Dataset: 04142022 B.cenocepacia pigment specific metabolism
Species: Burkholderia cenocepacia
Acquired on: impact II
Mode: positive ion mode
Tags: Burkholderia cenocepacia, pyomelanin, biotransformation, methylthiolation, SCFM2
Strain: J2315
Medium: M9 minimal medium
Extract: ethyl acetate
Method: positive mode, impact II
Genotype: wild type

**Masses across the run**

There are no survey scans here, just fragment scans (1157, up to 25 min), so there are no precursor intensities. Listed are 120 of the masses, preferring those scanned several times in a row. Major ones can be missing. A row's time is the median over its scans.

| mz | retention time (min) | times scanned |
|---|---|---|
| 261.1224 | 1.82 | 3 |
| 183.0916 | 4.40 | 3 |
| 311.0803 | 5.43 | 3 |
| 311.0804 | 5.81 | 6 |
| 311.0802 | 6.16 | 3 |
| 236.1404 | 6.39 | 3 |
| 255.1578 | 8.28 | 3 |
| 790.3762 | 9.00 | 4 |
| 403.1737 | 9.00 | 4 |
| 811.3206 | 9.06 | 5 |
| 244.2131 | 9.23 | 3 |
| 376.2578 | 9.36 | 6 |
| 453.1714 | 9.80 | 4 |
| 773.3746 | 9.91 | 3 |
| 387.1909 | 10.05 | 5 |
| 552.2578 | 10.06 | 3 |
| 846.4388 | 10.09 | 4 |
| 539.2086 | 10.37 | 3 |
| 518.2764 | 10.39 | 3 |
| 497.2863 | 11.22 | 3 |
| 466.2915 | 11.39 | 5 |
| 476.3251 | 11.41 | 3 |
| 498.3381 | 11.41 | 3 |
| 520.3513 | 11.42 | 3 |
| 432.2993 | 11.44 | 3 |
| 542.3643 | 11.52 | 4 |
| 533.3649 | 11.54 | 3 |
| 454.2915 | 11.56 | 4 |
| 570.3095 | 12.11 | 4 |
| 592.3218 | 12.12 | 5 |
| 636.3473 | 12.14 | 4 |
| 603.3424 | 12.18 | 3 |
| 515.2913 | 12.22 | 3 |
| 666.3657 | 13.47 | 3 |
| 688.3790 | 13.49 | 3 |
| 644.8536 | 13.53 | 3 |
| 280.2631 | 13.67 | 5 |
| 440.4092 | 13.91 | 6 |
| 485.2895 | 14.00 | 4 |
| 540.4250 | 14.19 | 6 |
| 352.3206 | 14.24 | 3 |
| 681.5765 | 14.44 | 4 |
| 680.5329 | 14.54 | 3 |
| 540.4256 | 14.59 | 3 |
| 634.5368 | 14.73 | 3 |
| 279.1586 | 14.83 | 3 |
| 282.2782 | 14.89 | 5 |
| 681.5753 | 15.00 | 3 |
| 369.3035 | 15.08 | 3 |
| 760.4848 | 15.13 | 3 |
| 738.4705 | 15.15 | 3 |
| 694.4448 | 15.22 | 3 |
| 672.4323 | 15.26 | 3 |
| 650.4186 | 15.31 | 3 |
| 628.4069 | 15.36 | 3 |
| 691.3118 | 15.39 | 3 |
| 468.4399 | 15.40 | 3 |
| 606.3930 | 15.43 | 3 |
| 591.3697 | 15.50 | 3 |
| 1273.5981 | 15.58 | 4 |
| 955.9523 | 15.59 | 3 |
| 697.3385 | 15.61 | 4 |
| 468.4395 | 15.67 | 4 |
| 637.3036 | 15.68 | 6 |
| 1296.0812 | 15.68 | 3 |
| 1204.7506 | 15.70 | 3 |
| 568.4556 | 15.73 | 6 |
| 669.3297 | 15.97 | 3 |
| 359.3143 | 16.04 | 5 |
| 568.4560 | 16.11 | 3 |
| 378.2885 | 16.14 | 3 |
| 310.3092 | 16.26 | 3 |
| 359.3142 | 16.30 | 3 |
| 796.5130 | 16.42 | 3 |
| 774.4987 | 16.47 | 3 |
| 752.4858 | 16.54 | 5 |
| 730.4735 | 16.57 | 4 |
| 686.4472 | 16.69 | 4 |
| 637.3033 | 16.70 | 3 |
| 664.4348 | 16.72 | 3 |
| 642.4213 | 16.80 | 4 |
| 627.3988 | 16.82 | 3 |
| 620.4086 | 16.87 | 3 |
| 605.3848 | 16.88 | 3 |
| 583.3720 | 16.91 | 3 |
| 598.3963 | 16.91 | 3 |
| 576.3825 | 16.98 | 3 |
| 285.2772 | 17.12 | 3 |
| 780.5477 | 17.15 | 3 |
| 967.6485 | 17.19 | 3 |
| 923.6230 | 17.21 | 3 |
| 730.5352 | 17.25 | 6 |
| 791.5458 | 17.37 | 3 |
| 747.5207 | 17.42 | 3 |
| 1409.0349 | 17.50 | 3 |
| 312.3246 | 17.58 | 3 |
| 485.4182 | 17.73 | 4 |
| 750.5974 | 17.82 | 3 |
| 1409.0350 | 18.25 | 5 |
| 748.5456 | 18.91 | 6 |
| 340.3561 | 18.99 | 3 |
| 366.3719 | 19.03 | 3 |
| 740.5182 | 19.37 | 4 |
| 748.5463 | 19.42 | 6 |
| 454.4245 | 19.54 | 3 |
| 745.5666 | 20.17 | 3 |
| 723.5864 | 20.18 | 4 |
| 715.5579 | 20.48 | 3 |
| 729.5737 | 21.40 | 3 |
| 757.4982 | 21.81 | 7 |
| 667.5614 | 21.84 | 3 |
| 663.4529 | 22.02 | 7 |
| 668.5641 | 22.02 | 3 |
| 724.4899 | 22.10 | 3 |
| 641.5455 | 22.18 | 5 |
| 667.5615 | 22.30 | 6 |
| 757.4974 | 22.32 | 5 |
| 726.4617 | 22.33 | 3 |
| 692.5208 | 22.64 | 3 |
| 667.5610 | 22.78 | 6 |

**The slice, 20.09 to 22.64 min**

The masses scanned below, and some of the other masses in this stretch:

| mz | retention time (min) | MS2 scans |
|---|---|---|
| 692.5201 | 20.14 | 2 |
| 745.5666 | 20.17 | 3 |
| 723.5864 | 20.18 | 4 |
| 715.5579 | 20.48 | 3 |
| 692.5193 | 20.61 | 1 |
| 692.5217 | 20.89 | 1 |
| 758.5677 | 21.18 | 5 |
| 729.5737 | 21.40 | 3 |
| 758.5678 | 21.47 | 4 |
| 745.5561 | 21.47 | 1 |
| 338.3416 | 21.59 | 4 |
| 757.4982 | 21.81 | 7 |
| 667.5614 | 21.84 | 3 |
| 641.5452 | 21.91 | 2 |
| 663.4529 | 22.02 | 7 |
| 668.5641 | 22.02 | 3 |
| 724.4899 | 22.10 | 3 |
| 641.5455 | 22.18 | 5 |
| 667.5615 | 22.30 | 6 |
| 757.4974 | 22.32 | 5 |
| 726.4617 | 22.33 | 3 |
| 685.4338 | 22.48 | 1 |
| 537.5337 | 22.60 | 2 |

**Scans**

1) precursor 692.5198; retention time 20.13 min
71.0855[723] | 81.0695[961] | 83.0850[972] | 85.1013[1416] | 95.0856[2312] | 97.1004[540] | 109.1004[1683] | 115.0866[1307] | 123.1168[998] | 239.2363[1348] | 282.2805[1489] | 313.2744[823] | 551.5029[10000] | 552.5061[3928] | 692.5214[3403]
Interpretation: PE 32:0, C37H74NO8P, [M+H]+; phosphatidylethanolamine by its class-specific fragments.
Peak assignments:
- 71.0855 C5H11+
- 81.0695 C6H9+
- 83.0850 C6H11+
- 85.1013 C6H13+
- 95.0856 C7H11+
- 97.1004 C7H13+
- 109.1004 C8H13+
- 123.1168 C9H15+
- 239.2363 C16H31O+
- 282.2805 C18H36NO+
- 313.2744 C19H37O3+
- 551.5029 C35H67O4+ loss of C2H8NO4P
- 692.5214 C37H75NO8P+ precursor

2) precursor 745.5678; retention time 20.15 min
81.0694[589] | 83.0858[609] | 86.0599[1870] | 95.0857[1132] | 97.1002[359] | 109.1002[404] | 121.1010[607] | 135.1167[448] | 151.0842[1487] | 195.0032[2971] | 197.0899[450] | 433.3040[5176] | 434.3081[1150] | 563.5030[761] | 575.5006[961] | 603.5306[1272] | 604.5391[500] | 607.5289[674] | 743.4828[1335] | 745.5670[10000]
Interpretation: By mass alone: 135.1167 C10H15+, 121.1010 C9H13+, 97.1002 C7H13+, 95.0857 C7H11+, 86.0599 C4H8NO+, 83.0858 C6H11+, 81.0694 C6H9+. No confident formula. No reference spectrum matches.

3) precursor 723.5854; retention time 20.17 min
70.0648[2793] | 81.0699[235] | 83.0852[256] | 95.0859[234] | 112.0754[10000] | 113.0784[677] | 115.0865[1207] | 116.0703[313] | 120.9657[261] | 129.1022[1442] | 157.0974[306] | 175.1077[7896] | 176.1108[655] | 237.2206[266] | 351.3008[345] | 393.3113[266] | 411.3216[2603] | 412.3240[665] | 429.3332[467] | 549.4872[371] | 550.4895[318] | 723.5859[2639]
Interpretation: Tentative composition C42H79N2O7+.
Peak assignments:
- 70.0648 C4H8N+
- 112.0754 C6H10NO+
- 115.0865 C5H11N2O+
- 129.1022 C6H13N2O+
- 175.1077 C7H15N2O3+
- 411.3216 C23H43N2O4+
- 429.3332 C23H45N2O5+
- 723.5859 C42H79N2O7+ precursor

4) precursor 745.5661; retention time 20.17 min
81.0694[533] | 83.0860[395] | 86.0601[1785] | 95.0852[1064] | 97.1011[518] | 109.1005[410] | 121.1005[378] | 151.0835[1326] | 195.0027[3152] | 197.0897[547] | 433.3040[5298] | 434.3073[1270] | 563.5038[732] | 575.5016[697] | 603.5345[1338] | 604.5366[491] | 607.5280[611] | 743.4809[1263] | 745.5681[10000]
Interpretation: By mass alone: 97.1011 C7H13+, 95.0852 C7H11+, 86.0601 C4H8NO+, 83.0860 C6H11+, 81.0694 C6H9+. No confident formula. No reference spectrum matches.

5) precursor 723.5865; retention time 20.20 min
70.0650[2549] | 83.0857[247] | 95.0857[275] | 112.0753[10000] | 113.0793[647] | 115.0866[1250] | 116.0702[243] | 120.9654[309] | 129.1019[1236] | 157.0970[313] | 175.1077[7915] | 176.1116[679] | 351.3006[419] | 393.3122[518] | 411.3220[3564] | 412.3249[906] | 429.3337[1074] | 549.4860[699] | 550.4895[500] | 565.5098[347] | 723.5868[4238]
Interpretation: Tentative composition C42H79N2O7+.
Peak assignments:
- 70.0650 C4H8N+
- 112.0753 C6H10NO+
- 115.0866 C5H11N2O+
- 129.1019 C6H13N2O+
- 175.1077 C7H15N2O3+
- 351.3006 C21H39N2O2+
- 411.3220 C23H43N2O4+
- 429.3337 C23H45N2O5+
- 723.5868 C42H79N2O7+ precursor

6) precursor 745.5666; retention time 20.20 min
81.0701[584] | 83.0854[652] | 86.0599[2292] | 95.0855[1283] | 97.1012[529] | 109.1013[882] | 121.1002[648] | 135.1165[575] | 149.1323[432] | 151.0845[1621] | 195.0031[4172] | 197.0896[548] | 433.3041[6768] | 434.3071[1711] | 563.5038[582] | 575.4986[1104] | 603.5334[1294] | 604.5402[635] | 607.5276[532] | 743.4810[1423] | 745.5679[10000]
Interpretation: By mass alone: 149.1323 C11H17+, 135.1165 C10H15+, 109.1013 C8H13+, 97.1012 C7H13+, 95.0855 C7H11+, 86.0599 C4H8NO+, 83.0854 C6H11+, 81.0701 C6H9+. No confident formula. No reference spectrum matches.

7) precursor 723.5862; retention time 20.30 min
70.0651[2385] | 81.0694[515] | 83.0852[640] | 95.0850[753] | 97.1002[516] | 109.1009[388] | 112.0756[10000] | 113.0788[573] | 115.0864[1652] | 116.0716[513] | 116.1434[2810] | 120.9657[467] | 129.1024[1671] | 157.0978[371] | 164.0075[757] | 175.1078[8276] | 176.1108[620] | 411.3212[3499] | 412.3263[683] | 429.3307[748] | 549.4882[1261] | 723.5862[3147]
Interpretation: Tentative composition C42H79N2O7+.
Peak assignments:
- 70.0651 C4H8N+
- 81.0694 C6H9+
- 83.0852 C6H11+
- 95.0850 C7H11+
- 97.1002 C7H13+
- 112.0756 C6H10NO+
- 115.0864 C5H11N2O+
- 116.0716 C5H10NO2+
- 116.1434 C7H18N+
- 129.1024 C6H13N2O+
- 175.1078 C7H15N2O3+
- 411.3212 C23H43N2O4+
- 429.3307 C23H45N2O5+
- 549.4882 C35H65O4+ loss of C7H14N2O3
- 723.5862 C42H79N2O7+ precursor

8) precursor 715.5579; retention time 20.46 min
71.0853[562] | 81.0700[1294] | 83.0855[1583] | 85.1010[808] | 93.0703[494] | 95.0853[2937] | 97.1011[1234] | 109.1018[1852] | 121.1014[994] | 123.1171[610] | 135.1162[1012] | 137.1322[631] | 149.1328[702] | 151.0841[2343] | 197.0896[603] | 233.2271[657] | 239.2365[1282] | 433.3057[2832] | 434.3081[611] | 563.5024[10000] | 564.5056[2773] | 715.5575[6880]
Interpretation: By mass alone: 149.1328 C11H17+, 137.1322 C10H17+, 135.1162 C10H15+, 123.1171 C9H15+, 121.1014 C9H13+, 109.1018 C8H13+, 97.1011 C7H13+, 95.0853 C7H11+, 85.1010 C6H13+, 83.0855 C6H11+, 81.0700 C6H9+, 71.0853 C5H11+. No confident formula. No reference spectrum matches.

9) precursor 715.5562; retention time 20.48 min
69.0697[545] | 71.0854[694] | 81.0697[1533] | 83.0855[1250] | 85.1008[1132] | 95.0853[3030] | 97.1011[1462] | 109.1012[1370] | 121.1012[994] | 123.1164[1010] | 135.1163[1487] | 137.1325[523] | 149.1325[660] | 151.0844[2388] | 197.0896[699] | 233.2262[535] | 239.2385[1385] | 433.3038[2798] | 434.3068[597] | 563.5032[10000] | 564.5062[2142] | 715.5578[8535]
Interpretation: By mass alone: 149.1325 C11H17+, 137.1325 C10H17+, 135.1163 C10H15+, 123.1164 C9H15+, 121.1012 C9H13+, 109.1012 C8H13+, 97.1011 C7H13+, 95.0853 C7H11+, 85.1008 C6H13+, 83.0855 C6H11+, 81.0697 C6H9+, 71.0854 C5H11+, 69.0697 C5H9+. No confident formula. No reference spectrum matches.

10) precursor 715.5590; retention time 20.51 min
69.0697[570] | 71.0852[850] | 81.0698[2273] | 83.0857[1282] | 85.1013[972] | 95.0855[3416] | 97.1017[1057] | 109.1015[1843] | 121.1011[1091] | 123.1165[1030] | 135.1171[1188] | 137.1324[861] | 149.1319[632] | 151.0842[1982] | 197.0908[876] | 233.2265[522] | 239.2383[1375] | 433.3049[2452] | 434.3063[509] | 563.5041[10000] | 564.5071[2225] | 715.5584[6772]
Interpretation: By mass alone: 149.1319 C11H17+, 137.1324 C10H17+, 135.1171 C10H15+, 123.1165 C9H15+, 121.1011 C9H13+, 109.1015 C8H13+, 97.1017 C7H13+, 95.0855 C7H11+, 85.1013 C6H13+, 83.0857 C6H11+, 81.0698 C6H9+, 71.0852 C5H11+, 69.0697 C5H9+. No confident formula. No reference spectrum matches.

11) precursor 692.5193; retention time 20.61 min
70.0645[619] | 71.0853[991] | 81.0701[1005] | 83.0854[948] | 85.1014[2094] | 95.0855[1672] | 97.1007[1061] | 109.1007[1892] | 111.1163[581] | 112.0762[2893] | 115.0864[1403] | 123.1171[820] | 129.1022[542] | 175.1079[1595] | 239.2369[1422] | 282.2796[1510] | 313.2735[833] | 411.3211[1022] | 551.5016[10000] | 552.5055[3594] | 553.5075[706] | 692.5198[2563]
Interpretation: phosphatidylethanolamine; PE 32:0; C37H74NO8P; [M+H]+.
Peak assignments:
- 70.0645 C4H8N+
- 71.0853 C5H11+
- 81.0701 C6H9+
- 83.0854 C6H11+
- 85.1014 C6H13+
- 95.0855 C7H11+
- 97.1007 C7H13+
- 109.1007 C8H13+
- 111.1163 C8H15+
- 112.0762 C6H10NO+
- 123.1171 C9H15+
- 239.2369 C16H31O+
- 282.2796 C18H36NO+
- 313.2735 C19H37O3+
- 411.3211 C21H48O5P+
- 551.5016 C35H67O4+ loss of C2H8NO4P
- 692.5198 C37H75NO8P+ precursor

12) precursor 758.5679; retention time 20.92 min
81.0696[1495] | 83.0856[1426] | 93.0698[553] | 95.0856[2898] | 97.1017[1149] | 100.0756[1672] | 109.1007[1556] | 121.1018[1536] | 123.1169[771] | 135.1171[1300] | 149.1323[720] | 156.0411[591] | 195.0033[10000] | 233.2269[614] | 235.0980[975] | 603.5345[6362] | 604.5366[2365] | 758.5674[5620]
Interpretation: Formula candidates: C42H81NO8P+ 0.56. The first would be C42H80NO8P as [M+H]+. Under C42H81NO8P+: assigned ions: 603.5345 C39H71O4+, 233.2269 C17H29+, 195.0033 C5H8O6P+, 156.0411 C3H11NO4P+, 149.1323 C11H17+, 135.1171 C10H15+, 123.1169 C9H15+, 121.1018 C9H13+, 109.1007 C8H13+, 100.0756 C5H10NO+, 97.1017 C7H13+, 95.0856 C7H11+, 93.0698 C7H9+, 83.0856 C6H11+, 81.0696 C6H9+. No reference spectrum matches.

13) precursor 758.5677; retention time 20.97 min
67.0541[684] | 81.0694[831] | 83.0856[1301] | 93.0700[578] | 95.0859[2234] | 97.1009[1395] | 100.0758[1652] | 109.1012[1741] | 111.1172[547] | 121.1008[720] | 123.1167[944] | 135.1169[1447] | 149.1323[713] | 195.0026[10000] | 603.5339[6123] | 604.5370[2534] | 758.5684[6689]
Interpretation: By mass alone: 149.1323 C11H17+, 135.1169 C10H15+, 123.1167 C9H15+, 121.1008 C9H13+, 111.1172 C8H15+, 109.1012 C8H13+, 97.1009 C7H13+, 95.0859 C7H11+, 93.0700 C7H9+, 83.0856 C6H11+, 81.0694 C6H9+, 67.0541 C5H7+. No confident formula. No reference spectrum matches.

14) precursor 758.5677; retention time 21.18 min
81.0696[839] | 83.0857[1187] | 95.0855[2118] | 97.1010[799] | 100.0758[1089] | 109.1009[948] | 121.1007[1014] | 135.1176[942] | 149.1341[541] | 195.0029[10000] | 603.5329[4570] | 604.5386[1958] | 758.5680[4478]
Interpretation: By mass alone: 135.1176 C10H15+, 121.1007 C9H13+, 109.1009 C8H13+, 97.1010 C7H13+, 95.0855 C7H11+, 83.0857 C6H11+, 81.0696 C6H9+. No confident formula. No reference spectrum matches.

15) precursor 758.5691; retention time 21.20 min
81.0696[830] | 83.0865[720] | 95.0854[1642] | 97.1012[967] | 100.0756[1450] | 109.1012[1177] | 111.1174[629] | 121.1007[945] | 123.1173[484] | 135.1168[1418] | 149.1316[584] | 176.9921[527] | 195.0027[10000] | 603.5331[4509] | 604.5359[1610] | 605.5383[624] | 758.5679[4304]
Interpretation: By mass alone: 135.1168 C10H15+, 121.1007 C9H13+, 111.1174 C8H15+, 109.1012 C8H13+, 97.1012 C7H13+, 95.0854 C7H11+, 83.0865 C6H11+, 81.0696 C6H9+. No confident formula. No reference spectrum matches.

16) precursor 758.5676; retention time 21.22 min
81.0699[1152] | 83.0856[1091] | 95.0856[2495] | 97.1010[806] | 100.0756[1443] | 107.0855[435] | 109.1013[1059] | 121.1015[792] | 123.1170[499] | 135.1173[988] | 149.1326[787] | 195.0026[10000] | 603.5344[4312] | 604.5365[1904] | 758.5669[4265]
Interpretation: By mass alone: 149.1326 C11H17+, 135.1173 C10H15+, 121.1015 C9H13+, 109.1013 C8H13+, 97.1010 C7H13+, 95.0856 C7H11+, 83.0856 C6H11+, 81.0699 C6H9+. No confident formula. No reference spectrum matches.

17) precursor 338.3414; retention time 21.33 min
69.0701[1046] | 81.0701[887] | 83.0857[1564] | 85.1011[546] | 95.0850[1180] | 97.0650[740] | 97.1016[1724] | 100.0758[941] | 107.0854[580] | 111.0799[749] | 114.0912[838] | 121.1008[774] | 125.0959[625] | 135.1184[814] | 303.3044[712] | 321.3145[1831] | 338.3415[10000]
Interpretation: Tentatively the lipid FA 22:1 amide (C22H43NO, [M+H]+).
Peak assignments:
- 69.0701 C5H9+
- 81.0701 C6H9+
- 83.0857 C6H11+
- 85.1011 C6H13+
- 95.0850 C7H11+
- 97.0650 C6H9O+
- 97.1016 C7H13+
- 100.0758 C5H10NO+
- 107.0854 C8H11+
- 111.0799 C7H11O+
- 114.0912 C6H12NO+
- 121.1008 C9H13+
- 125.0959 C8H13O+
- 303.3044 C22H39+ loss of H2O + NH3
- 321.3145 C22H41O+ loss of NH3
- 338.3415 C22H44NO+ precursor

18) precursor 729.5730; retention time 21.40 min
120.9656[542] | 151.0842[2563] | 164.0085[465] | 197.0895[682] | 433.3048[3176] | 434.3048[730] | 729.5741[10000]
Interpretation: C42H78N2NaO6+; most likely C42H78N2O6 as [M+Na]+. No structure assigned.
Peak assignments:
- 151.0842 C6H12N2NaO+
- 197.0895 C7H14N2NaO3+
- 729.5741 C42H78N2NaO6+ precursor

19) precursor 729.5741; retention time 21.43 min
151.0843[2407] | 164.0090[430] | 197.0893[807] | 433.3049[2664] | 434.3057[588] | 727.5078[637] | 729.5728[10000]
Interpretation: C42H78N2NaO6+; most likely C42H78N2O6 as [M+Na]+. No structure assigned.
Peak assignments:
- 151.0843 C6H12N2NaO+
- 197.0893 C7H14N2NaO3+
- 729.5728 C42H78N2NaO6+ precursor

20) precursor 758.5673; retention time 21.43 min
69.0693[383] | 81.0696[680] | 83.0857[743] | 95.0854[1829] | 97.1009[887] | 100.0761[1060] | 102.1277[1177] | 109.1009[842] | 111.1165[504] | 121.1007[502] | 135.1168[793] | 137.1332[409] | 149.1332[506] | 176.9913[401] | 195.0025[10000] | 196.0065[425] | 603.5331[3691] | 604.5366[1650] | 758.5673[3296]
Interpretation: By mass alone: 149.1332 C11H17+, 135.1168 C10H15+, 121.1007 C9H13+, 111.1165 C8H15+, 109.1009 C8H13+, 102.1277 C6H16N+, 97.1009 C7H13+, 95.0854 C7H11+, 83.0857 C6H11+, 81.0696 C6H9+. No confident formula. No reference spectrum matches.

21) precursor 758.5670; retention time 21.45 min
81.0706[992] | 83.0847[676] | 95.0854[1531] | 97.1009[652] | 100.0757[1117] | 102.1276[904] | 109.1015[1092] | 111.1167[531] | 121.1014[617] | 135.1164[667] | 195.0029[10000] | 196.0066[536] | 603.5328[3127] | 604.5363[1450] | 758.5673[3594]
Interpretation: By mass alone: 135.1164 C10H15+, 121.1014 C9H13+, 111.1167 C8H15+, 109.1015 C8H13+, 102.1276 C6H16N+, 97.1009 C7H13+, 95.0854 C7H11+, 83.0847 C6H11+, 81.0706 C6H9+. No confident formula. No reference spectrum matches.

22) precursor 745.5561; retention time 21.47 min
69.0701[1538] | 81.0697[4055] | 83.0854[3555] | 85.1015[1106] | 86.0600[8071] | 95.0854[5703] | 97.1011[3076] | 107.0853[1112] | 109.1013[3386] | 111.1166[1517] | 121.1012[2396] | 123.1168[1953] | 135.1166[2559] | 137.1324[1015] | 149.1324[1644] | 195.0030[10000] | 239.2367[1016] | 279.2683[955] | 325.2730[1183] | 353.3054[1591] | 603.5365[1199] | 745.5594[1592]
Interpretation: By mass alone: 149.1324 C11H17+, 137.1324 C10H17+, 135.1166 C10H15+, 123.1168 C9H15+, 121.1012 C9H13+, 111.1166 C8H15+, 109.1013 C8H13+, 107.0853 C8H11+, 97.1011 C7H13+, 95.0854 C7H11+, 86.0600 C4H8NO+, 85.1015 C6H13+, 83.0854 C6H11+, 81.0697 C6H9+, 69.0701 C5H9+. No confident formula. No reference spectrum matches.

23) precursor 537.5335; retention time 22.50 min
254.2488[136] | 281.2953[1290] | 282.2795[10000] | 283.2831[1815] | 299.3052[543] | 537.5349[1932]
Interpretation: Tentatively N-[2-(hexadecanoylamino)ethyl]hexadecanamide, CCCCCCCCCCCCCCCC(=O)NCCNC(=O)CCCCCCCCCCCCCCC or a related isomer (C34H68N2O2, [M+H]+).
Peak assignments:
- 281.2953 C18H37N2+
- 282.2795 C18H36NO+
- 299.3052 C18H39N2O+
- 537.5349 C34H69N2O2+ precursor

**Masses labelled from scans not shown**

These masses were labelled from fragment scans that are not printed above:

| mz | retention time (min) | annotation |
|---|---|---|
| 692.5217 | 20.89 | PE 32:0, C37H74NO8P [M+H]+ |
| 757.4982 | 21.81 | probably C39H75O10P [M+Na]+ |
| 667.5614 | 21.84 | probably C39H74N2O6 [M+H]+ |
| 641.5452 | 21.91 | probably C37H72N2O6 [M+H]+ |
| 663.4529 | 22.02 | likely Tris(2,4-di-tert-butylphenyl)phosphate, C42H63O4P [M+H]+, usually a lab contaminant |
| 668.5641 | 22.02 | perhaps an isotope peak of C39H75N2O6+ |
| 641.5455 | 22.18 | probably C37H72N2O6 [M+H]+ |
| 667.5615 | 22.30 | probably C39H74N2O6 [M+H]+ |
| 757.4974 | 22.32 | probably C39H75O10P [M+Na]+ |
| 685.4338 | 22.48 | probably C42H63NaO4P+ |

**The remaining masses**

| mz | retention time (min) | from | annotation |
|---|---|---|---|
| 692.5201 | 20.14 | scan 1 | PE 32:0, C37H74NO8P [M+H]+ |
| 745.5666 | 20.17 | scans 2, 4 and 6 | no label |
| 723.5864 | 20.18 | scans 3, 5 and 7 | tentatively C42H79N2O7+ |
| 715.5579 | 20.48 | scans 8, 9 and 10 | no label |
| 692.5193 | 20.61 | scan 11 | PE 32:0, C37H74NO8P [M+H]+ |
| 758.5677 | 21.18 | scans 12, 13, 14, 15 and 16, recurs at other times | no label (perhaps background, or a peak's tail) |
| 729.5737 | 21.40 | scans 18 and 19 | probably C42H78N2O6 [M+Na]+ |
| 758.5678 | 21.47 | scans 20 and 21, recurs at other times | no label (perhaps background, or a peak's tail) |
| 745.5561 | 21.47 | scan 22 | no label |
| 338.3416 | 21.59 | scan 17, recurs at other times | tentatively FA 22:1 amide, C22H43NO [M+H]+, usually a lab contaminant (perhaps background, or a peak's tail) |
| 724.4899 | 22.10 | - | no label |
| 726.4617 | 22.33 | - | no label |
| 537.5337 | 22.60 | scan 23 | tentatively N-[2-(hexadecanoylamino)ethyl]hexadecanamide or an isomer, C34H68N2O2 [M+H]+, usually a lab contaminant |